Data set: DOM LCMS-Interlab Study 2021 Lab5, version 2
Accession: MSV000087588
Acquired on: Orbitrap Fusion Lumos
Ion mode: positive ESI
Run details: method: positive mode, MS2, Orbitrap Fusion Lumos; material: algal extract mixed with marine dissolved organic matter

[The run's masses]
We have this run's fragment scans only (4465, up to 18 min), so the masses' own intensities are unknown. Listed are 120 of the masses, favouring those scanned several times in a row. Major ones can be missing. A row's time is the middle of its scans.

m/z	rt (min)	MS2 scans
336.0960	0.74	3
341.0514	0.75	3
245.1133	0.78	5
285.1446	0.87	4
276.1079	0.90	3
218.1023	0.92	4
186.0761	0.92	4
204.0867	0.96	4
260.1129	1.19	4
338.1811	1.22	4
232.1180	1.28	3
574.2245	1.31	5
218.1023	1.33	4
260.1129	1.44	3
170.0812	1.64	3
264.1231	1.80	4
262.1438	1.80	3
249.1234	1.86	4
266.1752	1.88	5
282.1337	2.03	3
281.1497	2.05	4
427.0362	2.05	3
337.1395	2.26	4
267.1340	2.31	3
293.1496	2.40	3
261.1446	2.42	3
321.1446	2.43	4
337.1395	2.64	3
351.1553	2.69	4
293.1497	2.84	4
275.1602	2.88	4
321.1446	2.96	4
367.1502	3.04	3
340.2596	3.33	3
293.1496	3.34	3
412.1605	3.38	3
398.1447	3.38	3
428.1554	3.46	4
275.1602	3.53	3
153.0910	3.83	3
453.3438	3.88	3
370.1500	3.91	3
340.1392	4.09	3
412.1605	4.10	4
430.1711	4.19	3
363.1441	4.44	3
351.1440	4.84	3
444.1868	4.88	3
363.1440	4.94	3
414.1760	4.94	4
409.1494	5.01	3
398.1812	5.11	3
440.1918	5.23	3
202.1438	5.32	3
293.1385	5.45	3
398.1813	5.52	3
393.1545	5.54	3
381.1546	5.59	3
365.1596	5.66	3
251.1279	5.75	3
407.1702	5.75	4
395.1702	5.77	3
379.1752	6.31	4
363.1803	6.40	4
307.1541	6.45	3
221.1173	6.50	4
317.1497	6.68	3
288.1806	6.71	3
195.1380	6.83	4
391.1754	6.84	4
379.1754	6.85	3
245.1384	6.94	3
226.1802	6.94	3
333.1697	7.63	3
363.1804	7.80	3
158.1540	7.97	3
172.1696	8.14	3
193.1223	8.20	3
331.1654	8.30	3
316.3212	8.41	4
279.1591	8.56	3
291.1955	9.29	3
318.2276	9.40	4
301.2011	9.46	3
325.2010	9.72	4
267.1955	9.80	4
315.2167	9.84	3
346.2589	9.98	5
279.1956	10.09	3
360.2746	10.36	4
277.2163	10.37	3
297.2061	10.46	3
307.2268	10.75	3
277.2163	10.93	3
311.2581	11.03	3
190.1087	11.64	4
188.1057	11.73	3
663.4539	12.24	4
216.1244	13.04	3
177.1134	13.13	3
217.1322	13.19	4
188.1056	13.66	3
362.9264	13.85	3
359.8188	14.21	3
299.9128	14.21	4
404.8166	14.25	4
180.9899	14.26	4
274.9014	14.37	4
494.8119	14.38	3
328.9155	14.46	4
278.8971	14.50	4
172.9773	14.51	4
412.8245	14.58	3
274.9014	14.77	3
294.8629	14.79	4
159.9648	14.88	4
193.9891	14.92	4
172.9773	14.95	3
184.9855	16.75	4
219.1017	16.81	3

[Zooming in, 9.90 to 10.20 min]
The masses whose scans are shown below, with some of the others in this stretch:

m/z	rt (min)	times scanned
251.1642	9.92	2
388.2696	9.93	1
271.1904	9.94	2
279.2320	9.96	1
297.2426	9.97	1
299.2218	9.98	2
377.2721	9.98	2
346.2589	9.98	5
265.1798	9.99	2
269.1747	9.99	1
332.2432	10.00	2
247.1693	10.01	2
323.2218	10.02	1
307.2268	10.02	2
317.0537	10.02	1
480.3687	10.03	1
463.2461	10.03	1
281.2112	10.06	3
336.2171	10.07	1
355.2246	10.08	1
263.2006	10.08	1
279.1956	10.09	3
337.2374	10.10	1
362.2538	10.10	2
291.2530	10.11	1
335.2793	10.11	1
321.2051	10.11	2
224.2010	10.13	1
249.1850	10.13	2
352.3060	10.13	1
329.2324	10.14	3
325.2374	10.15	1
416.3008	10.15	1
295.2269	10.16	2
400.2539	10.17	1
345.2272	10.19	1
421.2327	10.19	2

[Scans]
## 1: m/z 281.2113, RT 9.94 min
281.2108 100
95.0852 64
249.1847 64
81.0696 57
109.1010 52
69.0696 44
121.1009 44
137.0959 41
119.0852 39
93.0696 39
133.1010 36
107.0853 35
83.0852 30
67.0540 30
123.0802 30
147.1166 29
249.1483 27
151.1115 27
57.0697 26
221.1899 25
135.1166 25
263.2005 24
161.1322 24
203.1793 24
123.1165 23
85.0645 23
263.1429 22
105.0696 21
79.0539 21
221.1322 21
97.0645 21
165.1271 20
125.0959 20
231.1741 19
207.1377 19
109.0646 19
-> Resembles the [M+H]+ spectrum of FA 18:3;O (m/z 295.2268); the precursor differs by -CH2. Formula C17H28O3, [M+H]+. The formula is firmer than the structure.
Peak assignments: 57.0697 C4H9+; 67.0540 C5H7+; 69.0696 C5H9+; 79.0539 C6H7+; 81.0696 C6H9+; 83.0852 C6H11+; 85.0645 C5H9O+; 93.0696 C7H9+; 95.0852 C7H11+; 97.0645 C6H9O+; 105.0696 C8H9+; 107.0853 C8H11+; 109.0646 C7H9O+; 109.1010 C8H13+; 119.0852 C9H11+; 121.1009 C9H13+; 123.0802 C8H11O+; 123.1165 C9H15+; 125.0959 C8H13O+; 133.1010 C10H13+; 135.1166 C10H15+; 137.0959 C9H13O+; 147.1166 C11H15+; 151.1115 C10H15O+; 161.1322 C12H17+; 165.1271 C11H17O+; 263.2005 C17H27O2+ loss of H2O; 281.2108 precursor

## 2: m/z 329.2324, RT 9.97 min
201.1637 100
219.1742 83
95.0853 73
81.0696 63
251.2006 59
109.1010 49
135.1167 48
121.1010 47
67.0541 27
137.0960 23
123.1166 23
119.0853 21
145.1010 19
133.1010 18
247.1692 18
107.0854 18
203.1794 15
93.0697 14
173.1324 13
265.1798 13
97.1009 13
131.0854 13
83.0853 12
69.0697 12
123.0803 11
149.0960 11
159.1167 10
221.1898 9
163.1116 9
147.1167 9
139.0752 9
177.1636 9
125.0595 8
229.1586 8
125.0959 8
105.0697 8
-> C18H33O5+; most likely C18H32O5 as [M+H]+. No structure assigned.
Peak assignments: 67.0541 C5H7+; 69.0697 C5H9+; 81.0696 C6H9+; 83.0853 C6H11+; 93.0697 C7H9+; 95.0853 C7H11+; 97.1009 C7H13+; 105.0697 C8H9+; 107.0854 C8H11+; 109.1010 C8H13+; 119.0853 C9H11+; 121.1010 C9H13+; 123.0803 C8H11O+; 123.1166 C9H15+; 125.0595 C7H9O2+; 125.0959 C8H13O+; 131.0854 C10H11+; 133.1010 C10H13+; 135.1167 C10H15+; 137.0960 C9H13O+; 139.0752 C8H11O2+; 145.1010 C11H13+; 147.1167 C11H15+; 149.0960 C10H13O+; 159.1167 C12H15+; 163.1116 C11H15O+; 173.1324 C13H17+; 177.1636 C13H21+; 201.1637 C15H21+; 203.1794 C15H23+; 219.1742 C15H23O+; 221.1898 C15H25O+; 229.1586 C16H21O+; 247.1692 C16H23O2+; 251.2006 C16H27O2+ loss of C2H6O3; 265.1798 C16H25O3+

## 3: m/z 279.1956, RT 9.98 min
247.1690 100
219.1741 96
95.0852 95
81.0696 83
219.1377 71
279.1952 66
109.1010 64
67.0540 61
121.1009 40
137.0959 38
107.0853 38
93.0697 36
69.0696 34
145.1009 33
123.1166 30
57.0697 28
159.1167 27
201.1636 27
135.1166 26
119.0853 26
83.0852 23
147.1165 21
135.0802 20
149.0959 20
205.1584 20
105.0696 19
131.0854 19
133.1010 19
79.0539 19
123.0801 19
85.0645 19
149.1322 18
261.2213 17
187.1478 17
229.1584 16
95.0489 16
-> Ion formula C17H27O3+; adduct and structure open.
Peak assignments: 57.0697 C4H9+; 67.0540 C5H7+; 69.0696 C5H9+; 79.0539 C6H7+; 81.0696 C6H9+; 83.0852 C6H11+; 85.0645 C5H9O+; 93.0697 C7H9+; 95.0489 C6H7O+; 95.0852 C7H11+; 105.0696 C8H9+; 107.0853 C8H11+; 109.1010 C8H13+; 119.0853 C9H11+; 121.1009 C9H13+; 123.0801 C8H11O+; 123.1166 C9H15+; 131.0854 C10H11+; 133.1010 C10H13+; 135.0802 C9H11O+; 135.1166 C10H15+; 137.0959 C9H13O+; 145.1009 C11H13+; 147.1165 C11H15+; 149.0959 C10H13O+; 149.1322 C11H17+; 159.1167 C12H15+; 187.1478 C14H19+ loss of C3H8O3; 201.1636 C15H21+ loss of C2H6O3; 205.1584 C14H21O+ loss of C3H6O2; 219.1377 C14H19O2+ loss of C3H8O; 219.1741 C15H23O+ loss of C2H4O2; 229.1584 C16H21O+; 247.1690 C16H23O2+ loss of CH4O; 279.1952 precursor

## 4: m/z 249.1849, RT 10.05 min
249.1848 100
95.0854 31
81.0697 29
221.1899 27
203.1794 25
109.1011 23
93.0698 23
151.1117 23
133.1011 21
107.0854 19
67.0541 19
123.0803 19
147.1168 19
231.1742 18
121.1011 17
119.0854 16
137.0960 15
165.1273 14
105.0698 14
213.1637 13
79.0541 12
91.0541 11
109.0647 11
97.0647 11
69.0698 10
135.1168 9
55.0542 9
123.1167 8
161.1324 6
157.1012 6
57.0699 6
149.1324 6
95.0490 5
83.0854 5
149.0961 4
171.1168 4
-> Ion formula C16H25O2+; adduct and structure open.
Peak assignments: 55.0542 C4H7+; 57.0699 C4H9+; 67.0541 C5H7+; 69.0698 C5H9+; 79.0541 C6H7+; 81.0697 C6H9+; 83.0854 C6H11+; 91.0541 C7H7+; 93.0698 C7H9+; 95.0490 C6H7O+; 95.0854 C7H11+; 97.0647 C6H9O+; 105.0698 C8H9+; 107.0854 C8H11+; 109.0647 C7H9O+; 109.1011 C8H13+; 119.0854 C9H11+; 121.1011 C9H13+; 123.0803 C8H11O+; 123.1167 C9H15+; 133.1011 C10H13+; 135.1168 C10H15+; 137.0960 C9H13O+; 147.1168 C11H15+; 149.0961 C10H13O+; 149.1324 C11H17+; 151.1117 C10H15O+ loss of C6H10O; 161.1324 C12H17+ loss of C4H8O2; 165.1273 C11H17O+ loss of C5H8O; 171.1168 C13H15+; 203.1794 C15H23+ loss of CH2O2; 213.1637 C16H21+ loss of 2 H2O; 221.1899 C15H25O+ loss of CO; 231.1742 C16H23O+ loss of H2O; 249.1848 precursor

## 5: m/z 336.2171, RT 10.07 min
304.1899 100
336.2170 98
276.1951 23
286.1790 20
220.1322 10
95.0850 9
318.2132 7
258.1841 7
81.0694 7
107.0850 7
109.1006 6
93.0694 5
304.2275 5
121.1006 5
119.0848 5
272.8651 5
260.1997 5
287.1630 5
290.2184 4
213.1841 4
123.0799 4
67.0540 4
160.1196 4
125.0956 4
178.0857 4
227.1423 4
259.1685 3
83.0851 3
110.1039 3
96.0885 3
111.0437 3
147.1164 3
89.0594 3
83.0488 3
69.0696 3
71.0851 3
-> Ion formula C19H30NO4+; adduct and structure open.
Peak assignments: 81.0694 C6H9+; 93.0694 C7H9+; 95.0850 C7H11+; 107.0850 C8H11+; 109.1006 C8H13+; 119.0848 C9H11+; 121.1006 C9H13+; 213.1841 C13H25O2+; 220.1322 C13H18NO2+; 258.1841 C17H24NO+ loss of C2H6O3; 260.1997 C17H26NO+ loss of C2H4O3; 276.1951 C17H26NO2+ loss of C2H4O2; 286.1790 C18H24NO2+; 287.1630 C18H23O3+; 304.1899 C18H26NO3+ loss of CH4O; 336.2170 precursor

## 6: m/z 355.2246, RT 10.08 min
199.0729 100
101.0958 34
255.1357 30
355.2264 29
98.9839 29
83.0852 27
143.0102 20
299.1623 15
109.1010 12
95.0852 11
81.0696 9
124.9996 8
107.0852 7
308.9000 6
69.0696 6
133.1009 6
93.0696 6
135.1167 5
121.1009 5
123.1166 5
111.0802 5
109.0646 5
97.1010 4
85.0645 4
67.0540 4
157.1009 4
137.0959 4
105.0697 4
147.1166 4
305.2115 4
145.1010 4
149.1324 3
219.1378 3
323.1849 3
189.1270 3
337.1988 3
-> C16H36O6P+; most likely C16H35O6P as [M+H]+. No structure assigned. Class: Organic phosphoric acids and derivatives.
Ranked candidates for C16H35O6P [M+H]+: CCCCOCCOP(=O)(OCCCC)OCCOCCCC (in silico) 0.22; not listed 0.78
Peak assignments: 67.0540 C5H7+; 69.0696 C5H9+; 81.0696 C6H9+; 83.0852 C6H11+; 85.0645 C5H9O+; 93.0696 C7H9+; 95.0852 C7H11+; 97.1010 C7H13+; 98.9839 H4O4P+; 101.0958 C6H13O+; 107.0852 C8H11+; 109.0646 C7H9O+; 109.1010 C8H13+; 111.0802 C7H11O+; 121.1009 C9H13+; 123.1166 C9H15+; 124.9996 C2H6O4P+; 133.1009 C10H13+; 135.1167 C10H15+; 143.0102 C2H8O5P+; 199.0729 C6H16O5P+; 255.1357 C10H24O5P+; 355.2264 precursor

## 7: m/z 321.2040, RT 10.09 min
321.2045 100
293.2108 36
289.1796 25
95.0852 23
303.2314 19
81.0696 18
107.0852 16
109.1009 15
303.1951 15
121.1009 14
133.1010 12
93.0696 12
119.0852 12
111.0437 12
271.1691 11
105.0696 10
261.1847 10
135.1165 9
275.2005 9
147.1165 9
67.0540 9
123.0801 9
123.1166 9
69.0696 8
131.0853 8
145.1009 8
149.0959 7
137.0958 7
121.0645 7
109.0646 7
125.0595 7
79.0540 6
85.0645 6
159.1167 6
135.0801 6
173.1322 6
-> Best ion formula, uncertain: C17H30NaO4+.
Peak assignments: 67.0540 C5H7+; 69.0696 C5H9+; 79.0540 C6H7+; 81.0696 C6H9+; 85.0645 C5H9O+; 93.0696 C7H9+; 95.0852 C7H11+; 105.0696 C8H9+; 107.0852 C8H11+; 109.0646 C7H9O+; 109.1009 C8H13+; 111.0437 C6H7O2+; 119.0852 C9H11+; 121.0645 C8H9O+; 121.1009 C9H13+; 123.0801 C8H11O+; 123.1166 C9H15+; 125.0595 C7H9O2+; 131.0853 C10H11+; 133.1010 C10H13+; 135.0801 C9H11O+; 135.1165 C10H15+; 137.0958 C9H13O+; 145.1009 C11H13+; 147.1165 C11H15+; 149.0959 C10H13O+; 159.1167 C12H15+; 173.1322 C13H17+; 261.1847 C17H25O2+; 321.2045 precursor

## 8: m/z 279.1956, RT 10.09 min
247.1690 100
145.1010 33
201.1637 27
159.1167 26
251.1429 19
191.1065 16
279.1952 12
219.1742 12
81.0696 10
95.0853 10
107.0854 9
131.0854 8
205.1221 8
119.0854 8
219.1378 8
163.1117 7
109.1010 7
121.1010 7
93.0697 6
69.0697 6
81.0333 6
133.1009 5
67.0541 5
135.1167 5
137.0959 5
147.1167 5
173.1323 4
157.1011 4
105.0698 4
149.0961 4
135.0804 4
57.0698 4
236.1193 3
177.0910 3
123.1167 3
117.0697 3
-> Ion formula C17H27O3+; adduct and structure open.
Peak assignments: 67.0541 C5H7+; 69.0697 C5H9+; 81.0333 C5H5O+; 81.0696 C6H9+; 93.0697 C7H9+; 95.0853 C7H11+; 107.0854 C8H11+; 109.1010 C8H13+; 119.0854 C9H11+; 121.1010 C9H13+; 131.0854 C10H11+; 133.1009 C10H13+; 135.1167 C10H15+; 137.0959 C9H13O+; 145.1010 C11H13+; 147.1167 C11H15+; 159.1167 C12H15+; 163.1117 C11H15O+; 191.1065 C12H15O2+ loss of C5H12O; 201.1637 C15H21+ loss of C2H6O3; 205.1221 C13H17O2+ loss of C4H10O; 219.1378 C14H19O2+ loss of C3H8O; 219.1742 C15H23O+ loss of C2H4O2; 247.1690 C16H23O2+ loss of CH4O; 279.1952 precursor

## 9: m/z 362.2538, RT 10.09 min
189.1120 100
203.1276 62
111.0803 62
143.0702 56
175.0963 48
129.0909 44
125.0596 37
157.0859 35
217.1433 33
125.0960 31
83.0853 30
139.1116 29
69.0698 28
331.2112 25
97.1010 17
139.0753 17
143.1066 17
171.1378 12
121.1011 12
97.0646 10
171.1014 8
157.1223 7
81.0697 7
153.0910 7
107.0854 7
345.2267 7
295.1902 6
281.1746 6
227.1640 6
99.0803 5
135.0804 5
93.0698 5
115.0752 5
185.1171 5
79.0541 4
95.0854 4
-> Ion formula C18H36NO6+; adduct and structure open. Class: Fatty Acyls.
Peak assignments: 69.0698 C5H9+; 79.0541 C6H7+; 81.0697 C6H9+; 83.0853 C6H11+; 93.0698 C7H9+; 95.0854 C7H11+; 97.0646 C6H9O+; 97.1010 C7H13+; 99.0803 C6H11O+; 107.0854 C8H11+; 111.0803 C7H11O+; 115.0752 C6H11O2+; 121.1011 C9H13+; 125.0596 C7H9O2+; 125.0960 C8H13O+; 129.0909 C7H13O2+; 135.0804 C9H11O+; 139.0753 C8H11O2+; 139.1116 C9H15O+; 143.0702 C7H11O3+; 143.1066 C8H15O2+; 153.0910 C9H13O2+; 157.0859 C8H13O3+; 157.1223 C9H17O2+; 171.1014 C9H15O3+; 171.1378 C10H19O2+; 175.0963 C8H15O4+; 185.1171 C10H17O3+; 189.1120 C9H17O4+; 203.1276 C10H19O4+; 217.1433 C11H21O4+; 227.1640 C13H23O3+; 281.1746 C16H25O4+; 295.1902 C17H27O4+; 331.2112 C17H31O6+ loss of CH5N; 345.2267 C18H33O6+ loss of NH3

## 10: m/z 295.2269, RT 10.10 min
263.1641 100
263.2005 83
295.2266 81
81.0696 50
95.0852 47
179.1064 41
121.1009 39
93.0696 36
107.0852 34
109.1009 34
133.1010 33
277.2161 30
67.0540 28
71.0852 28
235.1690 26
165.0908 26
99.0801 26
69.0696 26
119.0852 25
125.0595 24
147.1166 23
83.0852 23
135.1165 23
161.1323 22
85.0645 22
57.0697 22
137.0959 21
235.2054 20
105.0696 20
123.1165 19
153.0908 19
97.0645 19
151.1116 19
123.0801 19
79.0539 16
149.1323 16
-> Ion formula C18H31O3+; adduct and structure open.
Peak assignments: 57.0697 C4H9+; 67.0540 C5H7+; 69.0696 C5H9+; 71.0852 C5H11+; 79.0539 C6H7+; 81.0696 C6H9+; 83.0852 C6H11+; 85.0645 C5H9O+; 93.0696 C7H9+; 95.0852 C7H11+; 97.0645 C6H9O+; 99.0801 C6H11O+; 105.0696 C8H9+; 107.0852 C8H11+; 109.1009 C8H13+; 119.0852 C9H11+; 121.1009 C9H13+; 123.0801 C8H11O+; 123.1165 C9H15+; 125.0595 C7H9O2+; 133.1010 C10H13+; 135.1165 C10H15+; 137.0959 C9H13O+; 147.1166 C11H15+; 149.1323 C11H17+; 151.1116 C10H15O+; 153.0908 C9H13O2+; 161.1323 C12H17+; 165.0908 C10H13O2+; 179.1064 C11H15O2+; 235.1690 C15H23O2+ loss of C3H8O; 235.2054 C16H27O+ loss of C2H4O2; 263.2005 C17H27O2+ loss of CH4O; 277.2161 C18H29O2+ loss of H2O; 295.2266 precursor

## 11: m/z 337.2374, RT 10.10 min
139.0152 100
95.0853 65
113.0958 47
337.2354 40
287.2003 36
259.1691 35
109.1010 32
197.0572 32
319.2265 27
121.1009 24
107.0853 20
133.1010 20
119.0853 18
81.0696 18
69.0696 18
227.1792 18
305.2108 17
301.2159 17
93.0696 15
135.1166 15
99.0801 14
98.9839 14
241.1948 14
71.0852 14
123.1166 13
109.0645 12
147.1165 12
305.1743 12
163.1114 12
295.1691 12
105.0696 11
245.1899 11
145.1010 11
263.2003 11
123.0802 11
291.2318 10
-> Ion formula C20H33O4+; adduct and structure open.
Peak assignments: 69.0696 C5H9+; 71.0852 C5H11+; 81.0696 C6H9+; 93.0696 C7H9+; 95.0853 C7H11+; 99.0801 C6H11O+; 105.0696 C8H9+; 107.0853 C8H11+; 109.0645 C7H9O+; 109.1010 C8H13+; 113.0958 C7H13O+; 119.0853 C9H11+; 121.1009 C9H13+; 123.0802 C8H11O+; 123.1166 C9H15+; 133.1010 C10H13+; 135.1166 C10H15+; 145.1010 C11H13+; 147.1165 C11H15+; 163.1114 C11H15O+; 227.1792 C17H23+; 241.1948 C18H25+; 245.1899 C17H25O+ loss of C3H8O3; 259.1691 C17H23O2+; 263.2003 C17H27O2+ loss of C3H6O2; 287.2003 C19H27O2+; 291.2318 C19H31O2+ loss of CH2O2; 301.2159 C20H29O2+ loss of 2 H2O; 305.2108 C19H29O3+ loss of CH4O; 319.2265 C20H31O3+ loss of H2O; 337.2354 precursor

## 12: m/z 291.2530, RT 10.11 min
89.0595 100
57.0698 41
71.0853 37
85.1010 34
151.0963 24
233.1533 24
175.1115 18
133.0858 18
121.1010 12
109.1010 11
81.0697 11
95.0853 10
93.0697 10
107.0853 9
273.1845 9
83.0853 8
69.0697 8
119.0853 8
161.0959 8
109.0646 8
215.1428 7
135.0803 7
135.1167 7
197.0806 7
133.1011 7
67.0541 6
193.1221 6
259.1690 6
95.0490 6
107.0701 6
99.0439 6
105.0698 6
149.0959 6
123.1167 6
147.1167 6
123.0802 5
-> [M+H]+ of C16H34O4; a weak lead is 2-[2-(2-decoxyethoxy)ethoxy]ethanol, CCCCCCCCCCOCCOCCOCCO or something close to it. Class: Organooxygen compounds.
Ranked candidates for C16H34O4 [M+H]+: 2-[2-(2-decoxyethoxy)ethoxy]ethanol, CCCCCCCCCCOCCOCCOCCO 0.43; not listed 0.57
Peak assignments: 57.0698 C4H9+; 67.0541 C5H7+; 69.0697 C5H9+; 71.0853 C5H11+; 81.0697 C6H9+; 83.0853 C6H11+; 85.1010 C6H13+; 93.0697 C7H9+; 95.0490 C6H7O+; 95.0853 C7H11+; 99.0439 C5H7O2+; 105.0698 C8H9+; 107.0701 C4H11O3+; 107.0853 C8H11+; 109.0646 C7H9O+; 109.1010 C8H13+; 119.0853 C9H11+; 121.1010 C9H13+; 123.0802 C8H11O+; 123.1167 C9H15+; 133.1011 C10H13+; 135.1167 C10H15+; 147.1167 C11H15+; 151.0963 C6H15O4+

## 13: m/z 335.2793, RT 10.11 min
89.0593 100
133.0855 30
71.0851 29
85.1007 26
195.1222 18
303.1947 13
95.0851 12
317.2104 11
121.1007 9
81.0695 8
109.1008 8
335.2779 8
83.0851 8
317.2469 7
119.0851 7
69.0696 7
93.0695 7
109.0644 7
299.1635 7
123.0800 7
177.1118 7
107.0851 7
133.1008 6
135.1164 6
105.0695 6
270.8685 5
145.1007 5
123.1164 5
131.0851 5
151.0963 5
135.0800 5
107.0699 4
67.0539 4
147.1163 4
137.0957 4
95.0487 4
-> C18H39O5+; most likely C18H38O5 as [M+H]+. No structure assigned. A better scan would help confirm this.
Ranked candidates for C18H38O5 [M+H]+: 2-[2-[2-(2-decoxyethoxy)ethoxy]ethoxy]ethanol, CCCCCCCCCCOCCOCCOCCOCCO 0.15; not listed 0.85
Peak assignments: 67.0539 C5H7+; 69.0696 C5H9+; 71.0851 C5H11+; 81.0695 C6H9+; 83.0851 C6H11+; 85.1007 C6H13+; 93.0695 C7H9+; 95.0487 C6H7O+; 95.0851 C7H11+; 105.0695 C8H9+; 107.0699 C4H11O3+; 107.0851 C8H11+; 109.0644 C7H9O+; 109.1008 C8H13+; 119.0851 C9H11+; 121.1007 C9H13+; 123.0800 C8H11O+; 123.1164 C9H15+; 131.0851 C10H11+; 133.1008 C10H13+; 135.0800 C9H11O+; 135.1164 C10H15+; 137.0957 C9H13O+; 145.1007 C11H13+; 147.1163 C11H15+; 151.0963 C6H15O4+; 195.1222 C8H19O5+; 335.2779 precursor

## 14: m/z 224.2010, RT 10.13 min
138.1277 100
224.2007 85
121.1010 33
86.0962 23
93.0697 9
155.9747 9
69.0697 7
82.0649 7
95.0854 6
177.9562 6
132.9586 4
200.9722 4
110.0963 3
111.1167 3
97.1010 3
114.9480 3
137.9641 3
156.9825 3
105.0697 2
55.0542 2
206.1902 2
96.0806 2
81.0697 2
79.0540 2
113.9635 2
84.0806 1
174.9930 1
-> C14H26NO+; most likely C14H25NO as [M+H]+. No structure assigned.
Peak assignments: 69.0697 C5H9+; 82.0649 C5H8N+; 86.0962 C5H12N+; 93.0697 C7H9+; 95.0854 C7H11+; 121.1010 C9H13+; 138.1277 C9H16N+ loss of C5H10O; 224.2007 precursor

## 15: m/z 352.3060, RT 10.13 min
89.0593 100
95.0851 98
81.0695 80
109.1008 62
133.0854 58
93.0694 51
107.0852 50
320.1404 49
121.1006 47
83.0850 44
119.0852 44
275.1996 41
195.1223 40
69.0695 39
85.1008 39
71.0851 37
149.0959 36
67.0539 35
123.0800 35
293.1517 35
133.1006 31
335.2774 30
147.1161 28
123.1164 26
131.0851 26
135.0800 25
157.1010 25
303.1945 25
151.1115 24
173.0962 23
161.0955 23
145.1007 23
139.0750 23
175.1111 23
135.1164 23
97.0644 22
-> Elutes with scan 13, and the two masses fit one molecule, C18H38O5, as [M+H]+ there and [M+NH4]+ here. That would make the ion C18H42NO5+.
Peak assignments: 67.0539 C5H7+; 69.0695 C5H9+; 71.0851 C5H11+; 81.0695 C6H9+; 83.0850 C6H11+; 85.1008 C6H13+; 93.0694 C7H9+; 95.0851 C7H11+; 97.0644 C6H9O+; 107.0852 C8H11+; 109.1008 C8H13+; 119.0852 C9H11+; 121.1006 C9H13+; 123.0800 C8H11O+; 123.1164 C9H15+; 131.0851 C10H11+; 133.1006 C10H13+; 135.0800 C9H11O+; 135.1164 C10H15+; 139.0750 C8H11O2+; 145.1007 C11H13+; 147.1161 C11H15+; 149.0959 C10H13O+; 151.1115 C10H15O+; 195.1223 C8H19O5+

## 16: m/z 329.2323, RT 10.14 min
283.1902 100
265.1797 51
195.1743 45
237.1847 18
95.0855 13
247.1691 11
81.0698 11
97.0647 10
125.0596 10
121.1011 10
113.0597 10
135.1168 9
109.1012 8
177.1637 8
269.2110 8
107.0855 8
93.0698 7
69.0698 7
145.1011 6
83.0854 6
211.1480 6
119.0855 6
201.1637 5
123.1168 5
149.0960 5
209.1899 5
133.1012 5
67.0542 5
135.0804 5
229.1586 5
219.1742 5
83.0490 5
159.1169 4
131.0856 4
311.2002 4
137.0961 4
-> C18H33O5+; most likely C18H32O5 as [M+H]+. No structure assigned.
Peak assignments: 67.0542 C5H7+; 69.0698 C5H9+; 81.0698 C6H9+; 83.0490 C5H7O+; 83.0854 C6H11+; 93.0698 C7H9+; 95.0855 C7H11+; 97.0647 C6H9O+; 107.0855 C8H11+; 109.1012 C8H13+; 113.0597 C6H9O2+; 119.0855 C9H11+; 121.1011 C9H13+; 123.1168 C9H15+; 125.0596 C7H9O2+; 133.1012 C10H13+; 135.0804 C9H11O+; 135.1168 C10H15+; 145.1011 C11H13+; 149.0960 C10H13O+; 159.1169 C12H15+; 177.1637 C13H21+; 195.1743 C13H23O+; 201.1637 C15H21+; 209.1899 C14H25O+; 211.1480 C16H19+; 219.1742 C15H23O+; 229.1586 C16H21O+; 237.1847 C15H25O2+ loss of C3H8O3; 247.1691 C16H23O2+; 265.1797 C16H25O3+; 269.2110 C16H29O3+ loss of C2H4O2; 283.1902 C16H27O4+ loss of C2H6O

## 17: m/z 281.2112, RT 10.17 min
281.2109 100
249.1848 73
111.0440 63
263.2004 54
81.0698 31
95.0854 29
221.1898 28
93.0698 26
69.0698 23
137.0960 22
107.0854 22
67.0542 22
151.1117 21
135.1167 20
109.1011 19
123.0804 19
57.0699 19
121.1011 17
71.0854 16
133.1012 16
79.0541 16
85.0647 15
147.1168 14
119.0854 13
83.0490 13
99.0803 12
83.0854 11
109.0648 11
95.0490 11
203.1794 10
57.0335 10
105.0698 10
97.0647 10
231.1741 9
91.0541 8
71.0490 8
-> Level 3: related to FA 18:3;O, with -CH2 (-14.0157 Da). Formula C17H28O3, [M+H]+. Treat the relationship as a lead only.
Peak assignments: 57.0335 C3H5O+; 57.0699 C4H9+; 67.0542 C5H7+; 69.0698 C5H9+; 71.0490 C4H7O+; 71.0854 C5H11+; 79.0541 C6H7+; 81.0698 C6H9+; 83.0490 C5H7O+; 83.0854 C6H11+; 85.0647 C5H9O+; 91.0541 C7H7+; 93.0698 C7H9+; 95.0490 C6H7O+; 95.0854 C7H11+; 97.0647 C6H9O+; 99.0803 C6H11O+; 105.0698 C8H9+; 107.0854 C8H11+; 109.0648 C7H9O+; 109.1011 C8H13+; 119.0854 C9H11+; 121.1011 C9H13+; 123.0804 C8H11O+; 133.1012 C10H13+; 135.1167 C10H15+; 137.0960 C9H13O+; 147.1168 C11H15+; 151.1117 C10H15O+; 263.2004 C17H27O2+ loss of H2O; 281.2109 precursor

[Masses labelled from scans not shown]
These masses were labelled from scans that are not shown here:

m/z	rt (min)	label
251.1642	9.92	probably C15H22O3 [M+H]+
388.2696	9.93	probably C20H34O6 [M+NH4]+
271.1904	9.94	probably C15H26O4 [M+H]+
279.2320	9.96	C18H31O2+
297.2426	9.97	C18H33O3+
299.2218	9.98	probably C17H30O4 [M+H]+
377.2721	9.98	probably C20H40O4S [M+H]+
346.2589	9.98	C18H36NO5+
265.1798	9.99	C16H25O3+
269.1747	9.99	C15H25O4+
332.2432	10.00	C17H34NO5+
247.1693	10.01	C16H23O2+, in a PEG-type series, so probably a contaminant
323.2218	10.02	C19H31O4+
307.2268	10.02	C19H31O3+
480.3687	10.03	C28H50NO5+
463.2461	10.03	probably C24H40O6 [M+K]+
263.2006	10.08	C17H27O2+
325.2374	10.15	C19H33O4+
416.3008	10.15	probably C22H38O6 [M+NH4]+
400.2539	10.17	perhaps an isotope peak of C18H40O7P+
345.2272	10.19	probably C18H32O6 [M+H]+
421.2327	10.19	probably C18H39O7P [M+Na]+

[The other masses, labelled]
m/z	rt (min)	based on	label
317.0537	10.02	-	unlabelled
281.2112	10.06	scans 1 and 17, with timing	probably [M+H-H2O]+ of the molecule that gives 299.2218 (C17H30O4)
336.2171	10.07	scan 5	C19H30NO4+
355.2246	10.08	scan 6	probably C16H35O6P [M+H]+
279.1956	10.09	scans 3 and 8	C17H27O3+
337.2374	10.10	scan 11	C20H33O4+
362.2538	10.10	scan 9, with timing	probably [M+NH4]+ of the molecule that gives 345.2272 (C18H32O6)
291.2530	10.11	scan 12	tentatively 2-[2-(2-decoxyethoxy)ethoxy]ethanol or an isomer, C16H34O4 [M+H]+, usually a lab contaminant
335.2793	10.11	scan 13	probably C18H38O5 [M+H]+
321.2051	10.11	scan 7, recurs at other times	tentatively C17H30NaO4+ (perhaps background, or a peak's tail)
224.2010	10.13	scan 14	probably C14H25NO [M+H]+
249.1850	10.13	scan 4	C16H25O2+
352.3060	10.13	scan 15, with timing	probably [M+NH4]+ of the molecule that gives 335.2793 (C18H38O5)
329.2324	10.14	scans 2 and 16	probably C18H32O5 [M+H]+
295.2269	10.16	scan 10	C18H31O3+

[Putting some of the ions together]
- At 9.98 min, 2 masses probably come from one molecule, C17H30O4: 299.2218 [M+H]+ and 281.2112 [M+H-H2O]+.
- At 10.11 min, 2 masses probably come from one molecule, C18H38O5: 335.2793 [M+H]+ and 352.3060 [M+NH4]+.
- At 10.19 min, 2 masses probably come from one molecule, C18H32O6: 345.2272 [M+H]+ and 362.2538 [M+NH4]+.